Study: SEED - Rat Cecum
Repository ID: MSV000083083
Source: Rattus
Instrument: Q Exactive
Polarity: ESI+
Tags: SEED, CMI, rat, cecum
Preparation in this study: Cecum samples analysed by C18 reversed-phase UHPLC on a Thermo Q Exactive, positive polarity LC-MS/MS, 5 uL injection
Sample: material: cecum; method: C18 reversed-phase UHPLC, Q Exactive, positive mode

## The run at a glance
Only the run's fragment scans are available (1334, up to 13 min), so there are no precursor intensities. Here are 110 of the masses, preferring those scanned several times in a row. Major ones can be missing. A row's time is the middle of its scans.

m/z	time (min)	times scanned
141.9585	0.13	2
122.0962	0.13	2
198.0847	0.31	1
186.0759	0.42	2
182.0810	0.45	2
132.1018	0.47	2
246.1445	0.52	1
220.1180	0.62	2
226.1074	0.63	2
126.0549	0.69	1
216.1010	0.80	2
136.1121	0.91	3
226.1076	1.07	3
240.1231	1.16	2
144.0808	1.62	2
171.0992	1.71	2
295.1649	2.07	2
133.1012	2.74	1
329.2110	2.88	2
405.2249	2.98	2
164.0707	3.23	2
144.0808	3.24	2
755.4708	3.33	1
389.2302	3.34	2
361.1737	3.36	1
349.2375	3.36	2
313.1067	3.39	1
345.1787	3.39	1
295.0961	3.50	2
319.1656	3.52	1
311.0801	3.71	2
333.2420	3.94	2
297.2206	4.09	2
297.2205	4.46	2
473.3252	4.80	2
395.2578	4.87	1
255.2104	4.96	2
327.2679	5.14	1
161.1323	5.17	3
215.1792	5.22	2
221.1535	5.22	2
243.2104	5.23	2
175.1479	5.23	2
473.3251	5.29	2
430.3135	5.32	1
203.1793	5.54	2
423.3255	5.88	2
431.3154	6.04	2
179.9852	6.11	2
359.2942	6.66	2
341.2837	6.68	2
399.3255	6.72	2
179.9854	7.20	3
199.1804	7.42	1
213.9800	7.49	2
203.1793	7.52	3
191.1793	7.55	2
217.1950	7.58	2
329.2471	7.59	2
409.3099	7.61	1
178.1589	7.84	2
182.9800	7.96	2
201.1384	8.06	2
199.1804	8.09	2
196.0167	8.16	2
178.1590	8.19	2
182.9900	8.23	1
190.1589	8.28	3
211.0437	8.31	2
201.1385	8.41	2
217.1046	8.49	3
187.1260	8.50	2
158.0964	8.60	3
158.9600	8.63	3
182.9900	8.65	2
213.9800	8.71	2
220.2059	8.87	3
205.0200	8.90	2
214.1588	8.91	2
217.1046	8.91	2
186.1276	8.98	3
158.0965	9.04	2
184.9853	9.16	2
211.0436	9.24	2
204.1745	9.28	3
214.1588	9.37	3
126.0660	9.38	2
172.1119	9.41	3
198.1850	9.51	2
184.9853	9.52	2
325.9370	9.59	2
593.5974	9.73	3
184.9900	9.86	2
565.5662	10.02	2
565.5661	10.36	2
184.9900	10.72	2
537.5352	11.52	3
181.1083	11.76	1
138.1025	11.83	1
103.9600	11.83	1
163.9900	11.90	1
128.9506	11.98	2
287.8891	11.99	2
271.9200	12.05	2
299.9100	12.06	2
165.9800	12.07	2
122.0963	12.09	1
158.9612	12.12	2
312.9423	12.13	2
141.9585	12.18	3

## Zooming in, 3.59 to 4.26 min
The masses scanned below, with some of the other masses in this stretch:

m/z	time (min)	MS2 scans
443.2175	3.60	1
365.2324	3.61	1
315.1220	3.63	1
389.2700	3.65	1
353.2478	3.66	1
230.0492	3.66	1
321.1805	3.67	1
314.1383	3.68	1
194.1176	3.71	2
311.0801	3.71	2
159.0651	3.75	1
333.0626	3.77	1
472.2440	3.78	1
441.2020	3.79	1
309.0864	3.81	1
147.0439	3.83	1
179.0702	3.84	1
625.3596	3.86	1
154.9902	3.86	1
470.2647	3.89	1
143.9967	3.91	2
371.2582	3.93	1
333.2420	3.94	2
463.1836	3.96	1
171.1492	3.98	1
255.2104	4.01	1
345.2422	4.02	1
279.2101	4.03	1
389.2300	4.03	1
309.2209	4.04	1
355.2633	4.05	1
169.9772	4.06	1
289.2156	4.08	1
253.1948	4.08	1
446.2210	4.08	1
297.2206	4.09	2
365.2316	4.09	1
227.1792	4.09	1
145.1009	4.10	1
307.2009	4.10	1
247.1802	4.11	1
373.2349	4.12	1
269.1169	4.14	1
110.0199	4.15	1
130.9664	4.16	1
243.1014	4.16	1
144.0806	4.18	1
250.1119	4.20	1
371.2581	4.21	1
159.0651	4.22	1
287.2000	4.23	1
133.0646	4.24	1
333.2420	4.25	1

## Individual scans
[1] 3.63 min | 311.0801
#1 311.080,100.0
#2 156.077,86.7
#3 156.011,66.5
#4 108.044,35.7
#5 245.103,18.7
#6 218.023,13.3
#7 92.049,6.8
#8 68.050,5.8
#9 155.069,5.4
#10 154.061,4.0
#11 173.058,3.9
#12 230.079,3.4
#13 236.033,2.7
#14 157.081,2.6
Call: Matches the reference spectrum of Sulfadimethoxine. Formula C12H14N4O4S, ion [M+H]+, structure COc1cc(NS(=O)(=O)c2ccc(N)cc2)nc(OC)n1. Could also be Sulfadoxine (COc1ncnc(NS(=O)(=O)c2ccc(N)cc2)c1OC). Compound class: Benzenoids > Benzene and substituted derivatives.
Peak formulas, by exact mass: 92.049: C6H6N+; 108.044: C6H6NO+; 154.061: C6H8N3O2+ loss of C6H7NO2S; 156.011: C6H6NO2S+ loss of C6H9N3O2; 156.077: C6H10N3O2+ loss of C6H5NO2S; 218.023: C6H8N3O4S+ loss of C6H7N; 245.103: C12H13N4O2+ loss of H2O2S; 311.080: precursor

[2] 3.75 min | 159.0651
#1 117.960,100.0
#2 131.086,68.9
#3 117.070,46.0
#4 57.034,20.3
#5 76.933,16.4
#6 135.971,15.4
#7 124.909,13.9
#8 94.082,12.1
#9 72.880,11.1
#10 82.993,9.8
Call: Likely inorganic or metal-containing ion. A better scan would help confirm this. Confidence 0.78.

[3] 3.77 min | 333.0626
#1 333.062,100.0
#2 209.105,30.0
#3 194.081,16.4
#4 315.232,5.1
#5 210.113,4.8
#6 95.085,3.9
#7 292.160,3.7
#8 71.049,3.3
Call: Appears at about the same time as scan 1, and together they fit one molecule, C12H14N4O4S, as [M+H]+ there and [M+Na]+ here. The ion is then C12H14N4NaO4S+.

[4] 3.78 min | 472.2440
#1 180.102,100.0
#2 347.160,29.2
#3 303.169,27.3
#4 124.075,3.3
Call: Tentative formulas, best first: C25H34N3O6+, score 0.42.

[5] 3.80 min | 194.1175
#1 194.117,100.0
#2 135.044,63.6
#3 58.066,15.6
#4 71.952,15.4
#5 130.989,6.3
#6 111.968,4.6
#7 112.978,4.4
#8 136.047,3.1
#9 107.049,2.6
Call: C11H16NO2+; most likely C11H16NO2 as [M]+. No structure assigned. Confidence 0.81.
Peak formulas, by exact mass: 58.066: C3H8N+ loss of C8H8O2; 107.049: C7H7O+ loss of C4H9NO; 135.044: C8H7O2+ loss of C3H9N; 194.117: precursor
Candidates for C11H16NO2 [M]+, with the chance of each: (4-carboxyphenyl)methyl-trimethylazanium, C[N+](C)(C)Cc1ccc(C(=O)O)cc1, p=0.48; (3-carboxyphenyl)methyl-trimethylazanium, C[N+](C)(C)Cc1cccc(C(=O)O)c1, p=0.03; none of these, p=0.49

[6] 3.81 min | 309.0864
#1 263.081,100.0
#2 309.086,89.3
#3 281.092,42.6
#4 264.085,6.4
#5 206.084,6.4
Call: [M+H]+ of C17H12N2O4, probably Flazin, O=C(O)c1cc2c([nH]c3ccccc32)c(-c2ccc(CO)o2)n1. Confidence 0.76.
Peak formulas, by exact mass: 263.081: C16H11N2O2+ loss of CH2O2; 281.092: C16H13N2O3+ loss of CO; 309.086: precursor
Candidates for C17H12N2O4 [M+H]+, with the chance of each: Flazin, O=C(O)c1cc2c([nH]c3ccccc32)c(-c2ccc(CO)o2)n1, p=0.76; none of these, p=0.24

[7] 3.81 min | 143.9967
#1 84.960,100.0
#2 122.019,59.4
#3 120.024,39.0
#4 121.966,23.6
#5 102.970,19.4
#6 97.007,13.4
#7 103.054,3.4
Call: Likely inorganic or metal-containing ion. A better scan would help confirm this. Confidence 0.78.

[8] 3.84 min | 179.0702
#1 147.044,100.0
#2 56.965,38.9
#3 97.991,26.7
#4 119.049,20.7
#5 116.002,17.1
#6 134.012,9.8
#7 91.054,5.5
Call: [M+H]+ of C10H10O3, probably Methyl 4-hydroxycinnamate, COC(=O)C=Cc1ccc(O)cc1. Confidence 0.72. Class: Cinnamic acids and derivatives.
Peak formulas, by exact mass: 91.054: C7H7+ benzyl/tropylium; 119.049: C8H7O+ (*C=Cc1ccc(O)cc1); 147.044: C9H7O2+ coumaroyl acylium
Candidates for C10H10O3 [M+H]+, with the chance of each: Methyl 4-hydroxycinnamate, COC(=O)C=Cc1ccc(O)cc1, p=0.72; none of these, p=0.28

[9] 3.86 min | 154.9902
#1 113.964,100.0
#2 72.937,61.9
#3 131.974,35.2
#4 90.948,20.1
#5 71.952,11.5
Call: Likely inorganic or metal-containing ion. Confidence 0.80.

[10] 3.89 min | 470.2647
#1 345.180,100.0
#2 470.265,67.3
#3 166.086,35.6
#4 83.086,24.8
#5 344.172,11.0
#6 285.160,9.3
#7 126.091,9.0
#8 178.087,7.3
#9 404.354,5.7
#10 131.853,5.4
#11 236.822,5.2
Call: Fragments with one fitting formula: 83.086 C6H11+. Tentative formulas, best first: C26H36N3O5+, score 0.49.

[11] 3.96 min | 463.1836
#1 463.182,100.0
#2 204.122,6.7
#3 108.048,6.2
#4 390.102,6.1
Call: Composition C24H28N2NaO6+; not identified further. Another ion of the same compound would help confirm this.

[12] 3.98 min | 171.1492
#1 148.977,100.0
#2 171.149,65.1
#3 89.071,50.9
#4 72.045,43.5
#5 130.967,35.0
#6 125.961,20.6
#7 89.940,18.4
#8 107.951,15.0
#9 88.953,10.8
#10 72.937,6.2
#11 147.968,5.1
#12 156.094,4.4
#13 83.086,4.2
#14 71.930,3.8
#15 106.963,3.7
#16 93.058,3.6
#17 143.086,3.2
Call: Tentative composition C9H19N2O+.

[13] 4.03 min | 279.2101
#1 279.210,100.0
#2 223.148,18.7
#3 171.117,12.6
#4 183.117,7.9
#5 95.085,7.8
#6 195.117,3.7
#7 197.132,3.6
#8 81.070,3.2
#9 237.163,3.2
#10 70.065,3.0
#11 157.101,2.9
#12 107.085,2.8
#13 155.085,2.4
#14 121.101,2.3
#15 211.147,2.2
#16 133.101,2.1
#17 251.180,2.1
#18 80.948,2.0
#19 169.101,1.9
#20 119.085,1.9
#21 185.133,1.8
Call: Neutral losses: C2H4 to 251.180, C3H6 to 237.163, C4H8 to 223.148, C5H8 to 211.147. Fragments with one fitting formula: 171.117 C13H15+, 169.101 C13H13+, 157.101 C12H13+, 155.085 C12H11+, 133.101 C10H13+, 121.101 C9H13+, 119.085 C9H11+, 107.085 C8H11+, 95.085 C7H11+, 81.070 C6H9+, 70.065 C4H8N+. Often a marker: 70.065 (proline immonium); isomers are possible.

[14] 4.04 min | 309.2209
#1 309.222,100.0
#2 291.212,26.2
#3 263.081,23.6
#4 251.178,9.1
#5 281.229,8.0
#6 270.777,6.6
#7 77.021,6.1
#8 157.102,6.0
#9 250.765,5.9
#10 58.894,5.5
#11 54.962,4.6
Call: Tentative composition C22H29O+. A better scan would help confirm this.

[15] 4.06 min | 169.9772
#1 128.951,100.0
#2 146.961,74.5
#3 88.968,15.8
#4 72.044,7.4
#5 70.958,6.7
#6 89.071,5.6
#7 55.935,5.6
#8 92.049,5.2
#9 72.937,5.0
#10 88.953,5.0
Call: Likely inorganic or metal-containing ion. Confidence 0.80.

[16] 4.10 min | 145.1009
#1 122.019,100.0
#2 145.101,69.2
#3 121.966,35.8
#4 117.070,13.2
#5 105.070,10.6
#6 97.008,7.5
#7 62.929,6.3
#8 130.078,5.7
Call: Composition C11H13+; not identified further. May be an in-source fragment. Some main peaks are unassigned, so the spectrum may be mixed.

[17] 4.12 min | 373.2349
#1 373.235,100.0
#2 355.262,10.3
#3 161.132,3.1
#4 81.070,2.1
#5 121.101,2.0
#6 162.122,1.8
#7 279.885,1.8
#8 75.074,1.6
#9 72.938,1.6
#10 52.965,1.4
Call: Tentative composition C21H34NaO4+. A better scan would help confirm this.

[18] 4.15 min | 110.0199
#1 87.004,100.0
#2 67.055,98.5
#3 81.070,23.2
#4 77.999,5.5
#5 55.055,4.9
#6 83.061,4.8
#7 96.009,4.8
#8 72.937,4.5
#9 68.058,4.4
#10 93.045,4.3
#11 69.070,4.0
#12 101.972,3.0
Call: Likely inorganic or metal-containing ion. A better scan would help confirm this. Confidence 0.90.

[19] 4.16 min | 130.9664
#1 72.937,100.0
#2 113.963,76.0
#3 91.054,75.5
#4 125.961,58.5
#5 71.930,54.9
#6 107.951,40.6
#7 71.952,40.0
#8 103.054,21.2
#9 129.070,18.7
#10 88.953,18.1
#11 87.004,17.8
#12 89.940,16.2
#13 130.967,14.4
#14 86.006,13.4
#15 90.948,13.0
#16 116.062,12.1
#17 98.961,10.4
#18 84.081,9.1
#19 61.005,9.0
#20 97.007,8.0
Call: Likely inorganic or metal-containing ion. Confidence 0.80.

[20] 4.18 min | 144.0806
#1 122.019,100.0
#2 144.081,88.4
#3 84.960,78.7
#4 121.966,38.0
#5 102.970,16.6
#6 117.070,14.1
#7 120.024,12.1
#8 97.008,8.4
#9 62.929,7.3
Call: Likely inorganic or metal-containing ion. A better scan would help confirm this. Confidence 0.78.

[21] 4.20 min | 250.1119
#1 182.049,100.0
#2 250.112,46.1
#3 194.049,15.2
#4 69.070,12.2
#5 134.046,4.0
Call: [M+H]+ of C11H15N5S; best candidate, uncertain: N-(3-methylbut-2-enyl)-2-methylsulfanyl-7H-purin-6-amine, CSc1nc(NCC=C(C)C)c2[nH]cnc2n1. Confidence 0.62.
Peak formulas, by exact mass: 69.070: C5H9+ loss of C6H7N5S; 182.049: C6H8N5S+ loss of C5H8; 194.049: C7H8N5S+ loss of C4H8; 250.112: precursor
Candidates for C11H15N5S [M+H]+, with the chance of each: N-(3-methylbut-2-enyl)-2-methylsulfanyl-7H-purin-6-amine, CSc1nc(NCC=C(C)C)c2[nH]cnc2n1, p=0.62; none of these, p=0.38

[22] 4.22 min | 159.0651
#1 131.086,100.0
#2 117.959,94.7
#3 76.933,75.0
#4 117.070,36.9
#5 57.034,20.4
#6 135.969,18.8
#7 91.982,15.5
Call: Tentative composition C7H11O4+. A better scan would help confirm this.

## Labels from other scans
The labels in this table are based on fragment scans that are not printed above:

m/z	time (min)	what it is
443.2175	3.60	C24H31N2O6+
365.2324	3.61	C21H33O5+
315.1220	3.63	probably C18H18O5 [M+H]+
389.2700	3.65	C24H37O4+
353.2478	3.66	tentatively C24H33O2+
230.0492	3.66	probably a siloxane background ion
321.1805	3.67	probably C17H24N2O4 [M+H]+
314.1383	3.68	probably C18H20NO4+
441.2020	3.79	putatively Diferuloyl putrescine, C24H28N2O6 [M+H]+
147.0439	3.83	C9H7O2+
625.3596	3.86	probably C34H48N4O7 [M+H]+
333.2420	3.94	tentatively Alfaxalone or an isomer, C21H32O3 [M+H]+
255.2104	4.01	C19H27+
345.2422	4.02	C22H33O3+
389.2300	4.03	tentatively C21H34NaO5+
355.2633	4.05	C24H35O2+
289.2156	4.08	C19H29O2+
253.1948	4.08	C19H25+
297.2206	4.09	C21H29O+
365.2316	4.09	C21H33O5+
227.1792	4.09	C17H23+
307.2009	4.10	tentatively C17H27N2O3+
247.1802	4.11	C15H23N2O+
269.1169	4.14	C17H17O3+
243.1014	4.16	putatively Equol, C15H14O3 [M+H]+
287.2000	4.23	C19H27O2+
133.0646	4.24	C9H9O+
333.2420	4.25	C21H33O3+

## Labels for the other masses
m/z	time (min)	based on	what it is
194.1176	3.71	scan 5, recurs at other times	probably C11H16NO2 [M]+ (perhaps background, or a peak's tail)
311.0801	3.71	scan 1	putatively Sulfadimethoxine or an isomer, C12H14N4O4S [M+H]+, often an added standard
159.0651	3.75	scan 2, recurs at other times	probably an inorganic or metal-containing ion (perhaps background, or a peak's tail)
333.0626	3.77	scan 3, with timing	probably [M+Na]+ of the molecule that gives 311.0801 (putatively Sulfadimethoxine or an isomer), often an added standard
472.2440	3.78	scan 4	unlabelled
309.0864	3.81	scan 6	likely Flazin, C17H12N2O4 [M+H]+
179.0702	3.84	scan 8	likely Methyl 4-hydroxycinnamate, C10H10O3 [M+H]+
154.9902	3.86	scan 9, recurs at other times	probably an inorganic or metal-containing ion (perhaps background, or a peak's tail)
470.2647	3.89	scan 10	unlabelled
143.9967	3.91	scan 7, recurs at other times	probably an inorganic or metal-containing ion (perhaps background, or a peak's tail)
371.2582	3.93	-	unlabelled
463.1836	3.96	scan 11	probably C24H28N2NaO6+
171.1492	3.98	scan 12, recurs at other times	tentatively C9H19N2O+ (perhaps background, or a peak's tail)
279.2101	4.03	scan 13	unlabelled
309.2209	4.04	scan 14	tentatively C22H29O+
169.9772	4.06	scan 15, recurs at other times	probably an inorganic or metal-containing ion (perhaps background, or a peak's tail)
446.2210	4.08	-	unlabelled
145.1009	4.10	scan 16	probably C11H13+ (the spectrum may be mixed)
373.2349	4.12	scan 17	tentatively C21H34NaO4+
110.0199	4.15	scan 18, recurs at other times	probably an inorganic or metal-containing ion (perhaps background, or a peak's tail)
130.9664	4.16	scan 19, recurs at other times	probably an inorganic or metal-containing ion (perhaps background, or a peak's tail)
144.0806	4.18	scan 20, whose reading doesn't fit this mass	unlabelled
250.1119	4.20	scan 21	tentatively N-(3-methylbut-2-enyl)-2-methylsulfanyl-7H-purin-6-amine, C11H15N5S [M+H]+
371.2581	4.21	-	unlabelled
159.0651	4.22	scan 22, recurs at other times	tentatively C7H11O4+ (perhaps background, or a peak's tail)

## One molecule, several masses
- At 3.71 min, 2 masses probably come from one molecule, putatively Sulfadimethoxine or an isomer (C12H14N4O4S), often an added standard: 311.0801 [M+H]+ and 333.0626 [M+Na]+.